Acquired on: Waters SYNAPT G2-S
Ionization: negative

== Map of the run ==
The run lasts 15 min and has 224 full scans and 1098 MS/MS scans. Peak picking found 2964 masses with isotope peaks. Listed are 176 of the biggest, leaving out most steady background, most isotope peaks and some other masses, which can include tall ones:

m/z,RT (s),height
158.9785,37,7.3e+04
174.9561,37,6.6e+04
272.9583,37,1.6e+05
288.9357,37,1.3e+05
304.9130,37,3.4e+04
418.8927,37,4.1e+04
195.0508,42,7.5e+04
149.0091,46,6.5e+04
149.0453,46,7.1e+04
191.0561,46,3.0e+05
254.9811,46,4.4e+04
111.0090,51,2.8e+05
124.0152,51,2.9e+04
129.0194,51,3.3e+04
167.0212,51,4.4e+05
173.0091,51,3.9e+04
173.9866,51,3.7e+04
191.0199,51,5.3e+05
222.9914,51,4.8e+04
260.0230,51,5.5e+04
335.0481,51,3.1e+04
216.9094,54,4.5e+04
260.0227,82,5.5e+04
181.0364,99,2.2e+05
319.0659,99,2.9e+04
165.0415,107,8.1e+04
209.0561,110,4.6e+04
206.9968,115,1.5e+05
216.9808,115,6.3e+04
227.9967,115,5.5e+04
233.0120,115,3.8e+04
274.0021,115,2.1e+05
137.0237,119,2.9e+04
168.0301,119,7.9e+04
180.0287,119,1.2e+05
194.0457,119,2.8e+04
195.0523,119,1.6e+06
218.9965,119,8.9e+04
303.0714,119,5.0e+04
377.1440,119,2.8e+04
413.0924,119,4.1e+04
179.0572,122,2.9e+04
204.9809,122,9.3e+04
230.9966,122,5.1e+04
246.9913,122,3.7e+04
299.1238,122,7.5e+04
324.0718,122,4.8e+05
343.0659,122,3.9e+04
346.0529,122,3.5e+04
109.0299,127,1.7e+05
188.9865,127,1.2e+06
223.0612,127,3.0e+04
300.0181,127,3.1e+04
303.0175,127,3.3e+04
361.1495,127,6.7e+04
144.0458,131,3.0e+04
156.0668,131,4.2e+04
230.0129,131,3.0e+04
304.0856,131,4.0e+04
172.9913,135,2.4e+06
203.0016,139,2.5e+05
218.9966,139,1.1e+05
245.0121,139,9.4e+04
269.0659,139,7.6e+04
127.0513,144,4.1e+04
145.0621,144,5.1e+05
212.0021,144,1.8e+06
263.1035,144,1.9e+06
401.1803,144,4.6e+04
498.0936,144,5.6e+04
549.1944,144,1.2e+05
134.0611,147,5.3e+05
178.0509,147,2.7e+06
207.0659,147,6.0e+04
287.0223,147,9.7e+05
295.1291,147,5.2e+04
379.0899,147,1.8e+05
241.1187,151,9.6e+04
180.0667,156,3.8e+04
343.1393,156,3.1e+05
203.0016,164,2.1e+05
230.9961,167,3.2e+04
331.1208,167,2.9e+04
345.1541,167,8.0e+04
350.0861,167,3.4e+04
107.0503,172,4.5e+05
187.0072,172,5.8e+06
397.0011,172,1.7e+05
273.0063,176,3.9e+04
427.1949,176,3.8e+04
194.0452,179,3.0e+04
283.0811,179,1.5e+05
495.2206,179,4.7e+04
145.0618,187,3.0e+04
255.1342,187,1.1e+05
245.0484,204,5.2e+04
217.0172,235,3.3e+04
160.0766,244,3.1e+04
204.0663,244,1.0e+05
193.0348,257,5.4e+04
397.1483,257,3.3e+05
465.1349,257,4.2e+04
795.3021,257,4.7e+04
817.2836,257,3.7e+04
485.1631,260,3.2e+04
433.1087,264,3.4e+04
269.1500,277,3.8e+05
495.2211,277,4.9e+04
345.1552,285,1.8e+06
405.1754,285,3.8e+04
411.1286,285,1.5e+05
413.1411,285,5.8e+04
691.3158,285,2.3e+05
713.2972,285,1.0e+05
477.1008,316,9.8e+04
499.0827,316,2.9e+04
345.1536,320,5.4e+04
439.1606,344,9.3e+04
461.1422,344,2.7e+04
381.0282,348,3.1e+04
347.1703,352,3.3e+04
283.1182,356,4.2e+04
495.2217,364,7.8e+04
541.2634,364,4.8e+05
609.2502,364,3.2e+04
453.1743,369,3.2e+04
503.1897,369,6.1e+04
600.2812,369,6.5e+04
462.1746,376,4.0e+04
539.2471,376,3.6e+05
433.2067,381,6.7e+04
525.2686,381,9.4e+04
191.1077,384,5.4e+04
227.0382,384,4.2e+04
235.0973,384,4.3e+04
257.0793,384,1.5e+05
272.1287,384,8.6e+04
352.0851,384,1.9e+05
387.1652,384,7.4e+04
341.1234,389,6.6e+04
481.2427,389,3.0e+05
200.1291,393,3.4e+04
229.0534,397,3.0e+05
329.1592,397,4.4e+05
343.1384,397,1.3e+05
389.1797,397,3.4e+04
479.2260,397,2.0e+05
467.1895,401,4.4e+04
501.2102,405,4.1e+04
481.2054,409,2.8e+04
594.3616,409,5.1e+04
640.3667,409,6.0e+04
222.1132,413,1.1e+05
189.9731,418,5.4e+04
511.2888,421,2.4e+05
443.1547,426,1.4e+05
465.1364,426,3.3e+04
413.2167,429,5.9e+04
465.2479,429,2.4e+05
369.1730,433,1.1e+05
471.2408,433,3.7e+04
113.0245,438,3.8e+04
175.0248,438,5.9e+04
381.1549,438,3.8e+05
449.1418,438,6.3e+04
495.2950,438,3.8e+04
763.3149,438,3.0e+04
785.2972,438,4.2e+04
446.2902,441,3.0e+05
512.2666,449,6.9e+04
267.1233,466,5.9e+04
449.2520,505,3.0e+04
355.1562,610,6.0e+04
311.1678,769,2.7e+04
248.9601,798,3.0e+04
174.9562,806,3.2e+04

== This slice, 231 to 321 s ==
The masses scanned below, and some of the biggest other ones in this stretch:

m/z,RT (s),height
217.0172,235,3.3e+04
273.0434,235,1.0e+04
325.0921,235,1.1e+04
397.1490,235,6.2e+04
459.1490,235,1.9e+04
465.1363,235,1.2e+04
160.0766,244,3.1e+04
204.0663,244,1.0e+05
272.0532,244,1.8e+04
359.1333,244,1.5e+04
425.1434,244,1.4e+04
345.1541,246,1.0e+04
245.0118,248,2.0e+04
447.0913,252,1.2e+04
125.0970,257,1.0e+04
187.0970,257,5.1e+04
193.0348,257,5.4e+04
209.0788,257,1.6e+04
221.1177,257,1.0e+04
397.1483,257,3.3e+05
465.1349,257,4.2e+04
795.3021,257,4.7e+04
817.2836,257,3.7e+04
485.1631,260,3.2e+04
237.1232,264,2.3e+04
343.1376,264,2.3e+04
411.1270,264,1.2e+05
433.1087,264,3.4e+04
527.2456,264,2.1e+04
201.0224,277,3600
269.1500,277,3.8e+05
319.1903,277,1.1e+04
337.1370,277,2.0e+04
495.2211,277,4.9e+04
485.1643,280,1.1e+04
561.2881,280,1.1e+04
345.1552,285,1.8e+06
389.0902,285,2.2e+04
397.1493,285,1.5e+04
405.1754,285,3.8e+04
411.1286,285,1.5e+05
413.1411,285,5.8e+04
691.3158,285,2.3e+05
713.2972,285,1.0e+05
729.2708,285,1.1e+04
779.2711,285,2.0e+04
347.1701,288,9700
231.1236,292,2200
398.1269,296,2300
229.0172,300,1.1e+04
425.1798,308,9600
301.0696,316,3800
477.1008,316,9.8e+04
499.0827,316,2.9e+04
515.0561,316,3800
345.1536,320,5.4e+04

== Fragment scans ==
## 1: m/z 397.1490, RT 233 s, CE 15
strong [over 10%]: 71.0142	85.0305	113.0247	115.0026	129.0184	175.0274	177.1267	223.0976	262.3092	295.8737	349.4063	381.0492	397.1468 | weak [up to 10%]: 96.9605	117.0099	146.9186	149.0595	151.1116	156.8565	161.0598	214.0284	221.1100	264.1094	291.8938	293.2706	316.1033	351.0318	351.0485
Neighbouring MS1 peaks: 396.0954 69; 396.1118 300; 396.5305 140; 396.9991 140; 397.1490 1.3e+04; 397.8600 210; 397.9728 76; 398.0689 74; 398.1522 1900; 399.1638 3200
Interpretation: C19H25O9-; most likely C19H26O9 as [M-H]-. No structure assigned. A better scan would help confirm this. Estimated probability 0.92.
Peaks:
  71.0142 C3H3O2-
  85.0305 C4H5O2-
  113.0247 C5H5O3-
  115.0026 C4H3O4-
  129.0184 C5H5O4-
  151.1116 C10H15O-
  161.0598 C10H9O2-
  223.0976 C12H15O4-
  397.1468 C19H25O9- (precursor)

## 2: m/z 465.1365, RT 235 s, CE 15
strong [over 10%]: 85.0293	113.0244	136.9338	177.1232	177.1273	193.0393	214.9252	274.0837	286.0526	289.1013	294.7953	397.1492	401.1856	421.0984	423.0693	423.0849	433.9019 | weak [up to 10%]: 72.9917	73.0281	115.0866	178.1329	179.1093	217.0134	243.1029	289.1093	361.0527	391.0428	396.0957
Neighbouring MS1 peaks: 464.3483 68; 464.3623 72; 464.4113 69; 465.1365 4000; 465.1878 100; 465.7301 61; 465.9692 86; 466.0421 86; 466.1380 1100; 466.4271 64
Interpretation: C20H26NaO11-; most likely C19H26O9 as [M-H+HCOONa]-. No structure assigned. Another ion of the same compound would help confirm this. Estimated probability 0.82.
Peaks:
  73.0281 C3H5O2-
  85.0293 C4H5O2-
  113.0244 C5H5O3-
  179.1093 C11H15O2-
  243.1029 C15H15O3-
  289.1093 C16H17O5-
  361.0527 C15H14NaO9-

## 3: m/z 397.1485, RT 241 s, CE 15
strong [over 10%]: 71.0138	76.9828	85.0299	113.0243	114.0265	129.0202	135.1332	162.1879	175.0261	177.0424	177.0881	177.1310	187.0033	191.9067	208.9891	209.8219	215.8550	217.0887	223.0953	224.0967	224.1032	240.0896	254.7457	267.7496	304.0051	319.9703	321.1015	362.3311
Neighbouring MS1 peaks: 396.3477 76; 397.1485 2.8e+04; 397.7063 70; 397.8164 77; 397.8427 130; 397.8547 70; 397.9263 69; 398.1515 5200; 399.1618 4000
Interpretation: Ion formula C19H25O9-; adduct and structure open. A better scan would help confirm this. Some main peaks are unassigned, so the spectrum may be mixed.

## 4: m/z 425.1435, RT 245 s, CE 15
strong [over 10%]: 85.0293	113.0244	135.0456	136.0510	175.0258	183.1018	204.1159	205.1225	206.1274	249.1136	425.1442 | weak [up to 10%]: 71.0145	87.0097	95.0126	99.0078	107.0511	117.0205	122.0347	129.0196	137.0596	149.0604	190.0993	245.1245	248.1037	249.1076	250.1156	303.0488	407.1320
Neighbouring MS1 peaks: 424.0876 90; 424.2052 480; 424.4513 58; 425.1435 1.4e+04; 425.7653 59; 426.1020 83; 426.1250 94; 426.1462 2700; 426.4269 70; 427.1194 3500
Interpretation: C20H25O10-; most likely C20H26O10 as [M-H]-. No structure assigned. Estimated probability 0.94. Likely class: Organooxygen compounds.
Chance of each structure for C20H26O10 [M-H]-:
  delta-CEHC glucuronide, Cc1cc(OC2OC(C(=O)O)C(O)C(O)C2O)cc2c1OC(C)(CCC(=O)O)CC2: 43%
  CC(=CCC(=O)O)CCc1cc(O)c(C)cc1OC1OC(C(=O)O)C(O)C(O)C1O (in silico): 4%
  none of these: 53%
Peaks:
  71.0145 C3H3O2-
  85.0293 C4H5O2-
  87.0097 C3H3O3-
  99.0078 C4H3O3-
  107.0511 C7H7O-
  113.0244 C5H5O3-
  117.0205 C4H5O4-
  135.0456 C8H7O2-
  137.0596 C8H9O2-
  175.0258 C6H7O6-
  183.1018 C10H15O3-
  205.1225 C13H17O2-
  249.1136 C14H17O4-
  407.1320 C20H23O9-
  425.1442 C20H25O10- (precursor)

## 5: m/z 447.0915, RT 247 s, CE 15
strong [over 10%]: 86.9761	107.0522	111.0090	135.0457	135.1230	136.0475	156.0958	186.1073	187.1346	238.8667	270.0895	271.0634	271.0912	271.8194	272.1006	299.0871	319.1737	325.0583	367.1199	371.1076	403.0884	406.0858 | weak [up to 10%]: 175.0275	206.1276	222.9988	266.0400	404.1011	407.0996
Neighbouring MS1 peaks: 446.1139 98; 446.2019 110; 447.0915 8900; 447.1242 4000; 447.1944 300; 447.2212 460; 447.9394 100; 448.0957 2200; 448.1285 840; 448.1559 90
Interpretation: Best ion formula, uncertain: C21H19O11-. A better scan would help confirm this.

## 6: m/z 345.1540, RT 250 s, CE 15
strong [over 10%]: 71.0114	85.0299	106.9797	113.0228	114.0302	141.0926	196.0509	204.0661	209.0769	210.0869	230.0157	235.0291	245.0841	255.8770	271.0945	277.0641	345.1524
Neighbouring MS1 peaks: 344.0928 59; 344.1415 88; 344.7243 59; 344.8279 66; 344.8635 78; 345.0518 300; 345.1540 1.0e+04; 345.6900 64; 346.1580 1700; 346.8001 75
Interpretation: Best ion formula, uncertain: C16H25O8-. A better scan would help confirm this. Some main peaks are unassigned, so the spectrum may be mixed.

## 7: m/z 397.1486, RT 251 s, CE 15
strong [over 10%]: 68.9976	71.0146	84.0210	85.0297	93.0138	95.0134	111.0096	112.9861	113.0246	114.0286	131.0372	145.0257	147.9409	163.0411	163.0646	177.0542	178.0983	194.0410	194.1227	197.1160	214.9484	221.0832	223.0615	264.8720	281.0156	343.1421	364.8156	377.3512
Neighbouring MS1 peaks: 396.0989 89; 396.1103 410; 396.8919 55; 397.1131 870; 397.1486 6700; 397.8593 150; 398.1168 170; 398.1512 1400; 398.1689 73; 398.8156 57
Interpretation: Ion formula C19H25O9-; adduct and structure open. A better scan would help confirm this.

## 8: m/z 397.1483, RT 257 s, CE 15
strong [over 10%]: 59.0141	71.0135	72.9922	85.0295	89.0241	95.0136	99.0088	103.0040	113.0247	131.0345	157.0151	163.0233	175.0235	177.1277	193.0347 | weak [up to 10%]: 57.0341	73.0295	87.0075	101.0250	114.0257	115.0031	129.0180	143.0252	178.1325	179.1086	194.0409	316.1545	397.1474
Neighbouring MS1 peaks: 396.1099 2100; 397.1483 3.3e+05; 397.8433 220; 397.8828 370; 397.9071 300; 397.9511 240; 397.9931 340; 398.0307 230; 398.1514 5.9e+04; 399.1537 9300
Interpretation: C19H25O9-; most likely C19H26O9 as [M-H]-. No structure assigned. Estimated probability 0.98.
Chance of each structure for C19H26O9 [M-H]-:
  COc1ccc(CC(OC2OC(C(=O)O)C(O)C(O)C2O)C(=O)C(C)C)cc1: 6%
  CC(C(=O)OC1OC(C(=O)O)C(O)C(O)C1O)c1ccc(C(O)C(C)C)cc1 (in silico): 5%
  none of these: 89%
Peaks:
  59.0141 C2H3O2-
  71.0135 C3H3O2-
  72.9922 C2HO3-
  73.0295 C3H5O2-
  85.0295 C4H5O2-
  89.0241 C3H5O3-
  95.0136 C5H3O2-
  99.0088 C4H3O3-
  101.0250 C4H5O3-
  103.0040 C3H3O4-
  113.0247 C5H5O3-
  131.0345 C5H7O4-
  157.0151 C6H5O5-
  175.0235 C6H7O6-
  177.1277 C12H17O-
  193.0347 C6H9O7-
  397.1474 C19H25O9- (precursor)

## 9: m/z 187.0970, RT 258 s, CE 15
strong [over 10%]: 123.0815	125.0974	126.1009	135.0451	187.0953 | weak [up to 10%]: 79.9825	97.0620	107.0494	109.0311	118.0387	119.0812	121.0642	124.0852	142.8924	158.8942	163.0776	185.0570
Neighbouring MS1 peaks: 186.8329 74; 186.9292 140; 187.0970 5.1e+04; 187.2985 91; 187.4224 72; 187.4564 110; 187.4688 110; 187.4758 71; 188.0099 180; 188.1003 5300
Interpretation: C9H15O4-; most likely C9H16O4 as [M-H]-. No structure assigned. Estimated probability 0.93.
Chance of each structure for C9H16O4 [M-H]-:
  Azelaic acid, O=C(O)CCCCCCCC(=O)O: 44%
  none of these: 56%
Peaks:
  107.0494 C7H7O-
  123.0815 C8H11O-
  125.0974 C8H13O-
  135.0451 C8H7O2-

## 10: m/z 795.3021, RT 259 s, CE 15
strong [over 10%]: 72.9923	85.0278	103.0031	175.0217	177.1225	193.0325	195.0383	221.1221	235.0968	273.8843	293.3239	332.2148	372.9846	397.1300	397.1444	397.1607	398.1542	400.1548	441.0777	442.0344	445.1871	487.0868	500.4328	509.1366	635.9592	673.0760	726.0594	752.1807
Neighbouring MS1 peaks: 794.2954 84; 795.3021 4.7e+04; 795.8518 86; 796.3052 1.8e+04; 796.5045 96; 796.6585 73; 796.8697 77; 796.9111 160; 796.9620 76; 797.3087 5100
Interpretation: Comes out with scan 8, and together they fit one molecule, C19H26O9, as [M-H]- there and [2M-H]- here. Going by this scan only: No annotation.

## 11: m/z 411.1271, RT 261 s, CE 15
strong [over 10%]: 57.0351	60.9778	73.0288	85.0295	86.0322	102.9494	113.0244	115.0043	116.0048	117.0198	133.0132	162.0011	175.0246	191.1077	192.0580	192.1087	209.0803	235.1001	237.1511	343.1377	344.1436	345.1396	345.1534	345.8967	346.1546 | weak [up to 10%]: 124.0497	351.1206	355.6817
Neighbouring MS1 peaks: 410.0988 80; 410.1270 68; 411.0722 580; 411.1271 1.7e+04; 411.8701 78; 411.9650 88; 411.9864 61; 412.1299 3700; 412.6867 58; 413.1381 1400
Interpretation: C19H23O10-; most likely C19H24O10 as [M-H]-. No structure assigned. A better scan would help confirm this. Estimated probability 0.91.
Chance of each structure for C19H24O10 [M-H]-:
  CC(Cc1ccc(C(C)C(=O)OC2OC(C(=O)O)C(O)C(O)C2O)cc1)C(=O)O: 17%
  none of these: 83%
Peaks:
  57.0351 C3H5O-
  73.0288 C3H5O2-
  85.0295 C4H5O2-
  113.0244 C5H5O3-
  115.0043 C4H3O4-
  117.0198 C4H5O4-
  133.0132 C4H5O5-
  175.0246 C6H7O6-
  191.1077 C12H15O2-
  209.0803 C11H13O4-

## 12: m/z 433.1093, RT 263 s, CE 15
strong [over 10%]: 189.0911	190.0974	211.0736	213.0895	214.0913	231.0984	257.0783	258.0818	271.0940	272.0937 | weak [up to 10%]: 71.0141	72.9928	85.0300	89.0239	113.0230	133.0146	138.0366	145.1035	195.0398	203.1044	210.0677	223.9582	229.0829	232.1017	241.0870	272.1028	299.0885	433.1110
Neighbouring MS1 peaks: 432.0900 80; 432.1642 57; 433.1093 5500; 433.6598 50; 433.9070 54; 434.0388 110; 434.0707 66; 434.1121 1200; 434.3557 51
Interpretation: Comes out with scan 11, and together they fit one molecule, C19H24O10, as [M-H]- there and [M+Na-2H]- here. That would make the ion C19H22NaO10-.
Peaks:
  71.0141 C3H3O2-
  85.0300 C4H5O2-
  113.0230 C3H6NaO3-
  145.1035 C11H13-
  203.1044 C11H16NaO2-
  211.0736 C12H12NaO2-
  213.0895 C12H14NaO2-
  229.0829 C12H14NaO3-
  257.0783 C13H14NaO4-
  271.0940 C14H16NaO4-
  299.0885 C15H16NaO5-
  433.1110 C19H22NaO10- (precursor)

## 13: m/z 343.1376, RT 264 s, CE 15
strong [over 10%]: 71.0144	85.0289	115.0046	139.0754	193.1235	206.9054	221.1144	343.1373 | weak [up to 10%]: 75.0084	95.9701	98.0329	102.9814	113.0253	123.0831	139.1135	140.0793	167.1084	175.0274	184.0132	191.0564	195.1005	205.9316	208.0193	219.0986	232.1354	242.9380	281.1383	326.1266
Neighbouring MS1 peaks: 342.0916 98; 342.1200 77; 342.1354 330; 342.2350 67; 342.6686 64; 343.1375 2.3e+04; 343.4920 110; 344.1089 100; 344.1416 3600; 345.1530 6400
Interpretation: Unassigned.

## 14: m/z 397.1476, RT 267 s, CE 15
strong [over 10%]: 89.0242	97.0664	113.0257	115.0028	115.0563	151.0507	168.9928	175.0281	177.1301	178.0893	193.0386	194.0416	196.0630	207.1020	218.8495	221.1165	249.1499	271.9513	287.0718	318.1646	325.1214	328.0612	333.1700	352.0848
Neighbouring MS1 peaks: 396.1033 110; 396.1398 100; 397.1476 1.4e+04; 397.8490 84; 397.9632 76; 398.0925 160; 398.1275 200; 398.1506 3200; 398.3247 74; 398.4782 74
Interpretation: Ion formula C19H25O9-; adduct and structure open. A better scan would help confirm this.

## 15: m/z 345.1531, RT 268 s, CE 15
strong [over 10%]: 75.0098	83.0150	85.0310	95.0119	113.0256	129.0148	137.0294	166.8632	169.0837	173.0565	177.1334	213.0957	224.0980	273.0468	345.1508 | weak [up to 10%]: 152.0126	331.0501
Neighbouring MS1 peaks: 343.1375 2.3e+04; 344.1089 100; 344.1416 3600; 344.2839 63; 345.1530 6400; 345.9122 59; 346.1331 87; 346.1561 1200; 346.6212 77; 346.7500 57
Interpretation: Ion formula C16H25O8-; adduct and structure open. A better scan would help confirm this.

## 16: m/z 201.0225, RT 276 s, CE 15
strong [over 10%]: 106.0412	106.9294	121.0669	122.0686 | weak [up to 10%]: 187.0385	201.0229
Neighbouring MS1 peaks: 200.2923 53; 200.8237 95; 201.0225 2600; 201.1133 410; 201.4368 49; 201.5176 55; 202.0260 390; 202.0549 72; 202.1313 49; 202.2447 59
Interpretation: C8H9O4S-; most likely C8H10O4S as [M-H]-. No structure assigned. Estimated probability 0.96.
Chance of each structure for C8H10O4S [M-H]-:
  3-ethylphenyl sulfate, CCc1cccc(OS(=O)(=O)O)c1: 15%
  4-ethylphenyl hydrogen sulfate, CCc1ccc(OS(=O)(=O)O)cc1: 10%
  none of these: 75%
Peaks:
  121.0669 C8H9O-
  201.0229 C8H9O4S- (precursor)

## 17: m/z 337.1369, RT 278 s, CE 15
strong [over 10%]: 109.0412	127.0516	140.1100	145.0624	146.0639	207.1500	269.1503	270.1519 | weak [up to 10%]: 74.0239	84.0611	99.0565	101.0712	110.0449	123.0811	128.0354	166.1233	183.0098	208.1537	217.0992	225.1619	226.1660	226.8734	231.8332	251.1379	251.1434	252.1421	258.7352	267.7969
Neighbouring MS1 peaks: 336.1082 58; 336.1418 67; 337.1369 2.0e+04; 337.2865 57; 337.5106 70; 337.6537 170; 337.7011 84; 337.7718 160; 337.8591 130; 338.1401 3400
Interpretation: C14H22N2NaO6-; most likely C13H22N2O4 as [M-H+HCOONa]-. No structure assigned. Estimated probability 0.92. Likely class: Carboxylic acids and derivatives. Another ion of the same compound would help confirm this.
Peaks:
  74.0239 C2H4NO2-
  101.0712 C4H9N2O-
  109.0412 C5H5N2O-
  123.0811 C8H11O-
  128.0354 C5H6NO3-
  166.1233 C10H16NO-
  207.1500 C12H19N2O-
  225.1619 C12H21N2O2-
  251.1379 C11H20N2NaO3-

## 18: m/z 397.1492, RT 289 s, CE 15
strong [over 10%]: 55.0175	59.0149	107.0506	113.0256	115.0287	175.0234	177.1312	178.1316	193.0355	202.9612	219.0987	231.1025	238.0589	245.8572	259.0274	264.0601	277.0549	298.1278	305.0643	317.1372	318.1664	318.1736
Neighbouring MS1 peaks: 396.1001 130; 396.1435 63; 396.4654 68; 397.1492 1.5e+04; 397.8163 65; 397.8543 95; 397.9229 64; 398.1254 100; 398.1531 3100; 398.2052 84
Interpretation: Ion formula C19H25O9-; adduct and structure open. A better scan would help confirm this.

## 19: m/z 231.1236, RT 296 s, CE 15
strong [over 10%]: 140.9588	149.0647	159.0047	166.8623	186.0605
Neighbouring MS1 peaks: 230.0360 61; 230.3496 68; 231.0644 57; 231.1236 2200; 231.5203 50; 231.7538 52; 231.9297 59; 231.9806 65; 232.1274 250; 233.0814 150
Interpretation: Best ion formula, uncertain: C11H19O5-. Another ion of the same compound would help confirm this. Some main peaks are unassigned, so the spectrum may be mixed.

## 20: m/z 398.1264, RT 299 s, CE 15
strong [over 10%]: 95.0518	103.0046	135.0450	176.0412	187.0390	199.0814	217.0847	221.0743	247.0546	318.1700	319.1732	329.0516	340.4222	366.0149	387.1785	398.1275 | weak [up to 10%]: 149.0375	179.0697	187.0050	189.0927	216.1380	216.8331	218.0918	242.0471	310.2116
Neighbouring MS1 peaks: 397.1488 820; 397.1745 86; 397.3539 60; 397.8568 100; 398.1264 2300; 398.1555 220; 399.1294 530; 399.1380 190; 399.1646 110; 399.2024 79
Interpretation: Losses from the precursor: SO3 to 318.1700.

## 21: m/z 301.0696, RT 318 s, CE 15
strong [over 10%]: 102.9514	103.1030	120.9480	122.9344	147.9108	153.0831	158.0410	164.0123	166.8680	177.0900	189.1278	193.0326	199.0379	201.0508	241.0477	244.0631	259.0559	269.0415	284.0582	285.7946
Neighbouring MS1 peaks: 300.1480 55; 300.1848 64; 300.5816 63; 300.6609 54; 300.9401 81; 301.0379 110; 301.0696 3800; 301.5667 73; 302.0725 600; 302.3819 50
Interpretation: Best ion formula, uncertain: C16H13O6-. May be an in-source fragment. Some main peaks are unassigned, so the spectrum may be mixed.

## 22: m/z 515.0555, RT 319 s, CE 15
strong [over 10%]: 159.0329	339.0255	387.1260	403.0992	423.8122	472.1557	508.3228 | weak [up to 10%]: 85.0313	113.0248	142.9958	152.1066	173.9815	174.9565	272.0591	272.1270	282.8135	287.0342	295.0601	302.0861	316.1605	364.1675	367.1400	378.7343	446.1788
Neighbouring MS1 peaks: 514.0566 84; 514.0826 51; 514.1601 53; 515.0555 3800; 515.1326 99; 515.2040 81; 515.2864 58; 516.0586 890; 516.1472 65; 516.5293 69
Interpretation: Losses from the precursor: C6H8O6 to 339.0255.

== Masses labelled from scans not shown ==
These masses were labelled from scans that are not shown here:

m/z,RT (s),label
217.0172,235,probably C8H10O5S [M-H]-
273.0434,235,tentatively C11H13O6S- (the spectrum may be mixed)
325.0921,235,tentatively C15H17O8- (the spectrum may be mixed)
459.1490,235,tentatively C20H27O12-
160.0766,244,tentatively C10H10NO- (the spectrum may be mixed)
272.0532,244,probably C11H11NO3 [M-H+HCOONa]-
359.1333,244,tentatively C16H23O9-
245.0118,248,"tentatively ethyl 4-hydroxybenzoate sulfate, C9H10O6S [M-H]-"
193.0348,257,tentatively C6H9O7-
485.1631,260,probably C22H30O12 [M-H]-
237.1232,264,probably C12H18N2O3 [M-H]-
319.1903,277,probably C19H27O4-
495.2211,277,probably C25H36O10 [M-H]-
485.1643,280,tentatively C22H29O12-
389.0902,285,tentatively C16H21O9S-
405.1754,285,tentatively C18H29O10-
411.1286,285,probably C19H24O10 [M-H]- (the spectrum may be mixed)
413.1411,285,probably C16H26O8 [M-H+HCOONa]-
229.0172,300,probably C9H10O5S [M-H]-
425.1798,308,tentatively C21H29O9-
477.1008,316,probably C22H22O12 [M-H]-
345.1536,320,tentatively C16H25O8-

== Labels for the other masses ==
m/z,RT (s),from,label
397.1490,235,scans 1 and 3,probably C19H26O9 [M-H]-
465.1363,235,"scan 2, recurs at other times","probably C19H26O9 [M-H+HCOONa]- (perhaps background, or a peak's tail)"
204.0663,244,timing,probably [M-H]- of the molecule that gives 272.0532 (C11H11NO3)
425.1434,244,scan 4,probably C20H26O10 [M-H]-
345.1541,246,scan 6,tentatively C16H25O8- (the spectrum may be mixed)
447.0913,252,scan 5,tentatively C21H19O11-
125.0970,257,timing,probably an in-source fragment of the molecule that gives 187.0970 (C9H16O4)
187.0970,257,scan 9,probably C9H16O4 [M-H]-
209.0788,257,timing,probably [M+Na-2H]- of the molecule that gives 187.0970 (C9H16O4)
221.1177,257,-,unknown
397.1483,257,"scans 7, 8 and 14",probably C19H26O9 [M-H]-
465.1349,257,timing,probably [M-H+HCOONa]- of the molecule that gives 397.1483 (C19H26O9)
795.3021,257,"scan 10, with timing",probably [2M-H]- of the molecule that gives 397.1483 (C19H26O9)
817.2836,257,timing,probably [2M+Na-2H]- of the molecule that gives 397.1483 (C19H26O9)
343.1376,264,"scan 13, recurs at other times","unknown (perhaps background, or a peak's tail)"
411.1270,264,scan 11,probably C19H24O10 [M-H]-
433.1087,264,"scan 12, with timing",probably [M+Na-2H]- of the molecule that gives 411.1270 (C19H24O10)
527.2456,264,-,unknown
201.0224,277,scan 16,probably C8H10O4S [M-H]-
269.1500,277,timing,probably [M-H]- of the molecule that gives 337.1370 (C13H22N2O4)
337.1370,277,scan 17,probably C13H22N2O4 [M-H+HCOONa]-
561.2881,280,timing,probably [2M+Na-2H]- of the molecule that gives 337.1370 (C13H22N2O4)
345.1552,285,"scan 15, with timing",probably [M-H]- of the molecule that gives 413.1411 (C16H26O8)
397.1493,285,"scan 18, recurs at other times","probably C19H25O9- (perhaps background, or a peak's tail)"
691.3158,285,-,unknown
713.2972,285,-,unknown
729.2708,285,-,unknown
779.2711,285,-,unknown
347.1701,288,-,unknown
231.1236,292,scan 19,tentatively C11H19O5- (the spectrum may be mixed)
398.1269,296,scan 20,unknown
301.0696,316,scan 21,tentatively C16H13O6- (the spectrum may be mixed)
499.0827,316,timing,probably [M+Na-2H]- of the molecule that gives 477.1008 (C22H22O12)
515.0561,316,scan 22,unknown

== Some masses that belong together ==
- At 244 s, 2 masses probably come from one molecule, C11H11NO3: 272.0532 [M-H+HCOONa]- and 204.0663 [M-H]-.
- At 257 s, 4 masses probably come from one molecule, C19H26O9: 397.1483 [M-H]-, 465.1349 [M-H+HCOONa]-, 795.3021 [2M-H]- and 817.2836 [2M+Na-2H]-.
- At 257 s, 3 masses probably come from one molecule, C9H16O4: 187.0970 [M-H]-, 209.0788 [M+Na-2H]- and 125.0970 fragment.
- At 264 s, 2 masses probably come from one molecule, C19H24O10: 411.1270 [M-H]- and 433.1087 [M+Na-2H]-.
- At 277 s, 3 masses probably come from one molecule, C13H22N2O4: 337.1370 [M-H+HCOONa]-, 269.1500 [M-H]- and 561.2881 [2M+Na-2H]-.
- At 285 s, 2 masses probably come from one molecule, C16H26O8: 413.1411 [M-H+HCOONa]- and 345.1552 [M-H]-.
- At 316 s, 2 masses probably come from one molecule, C22H22O12: 477.1008 [M-H]- and 499.0827 [M+Na-2H]-.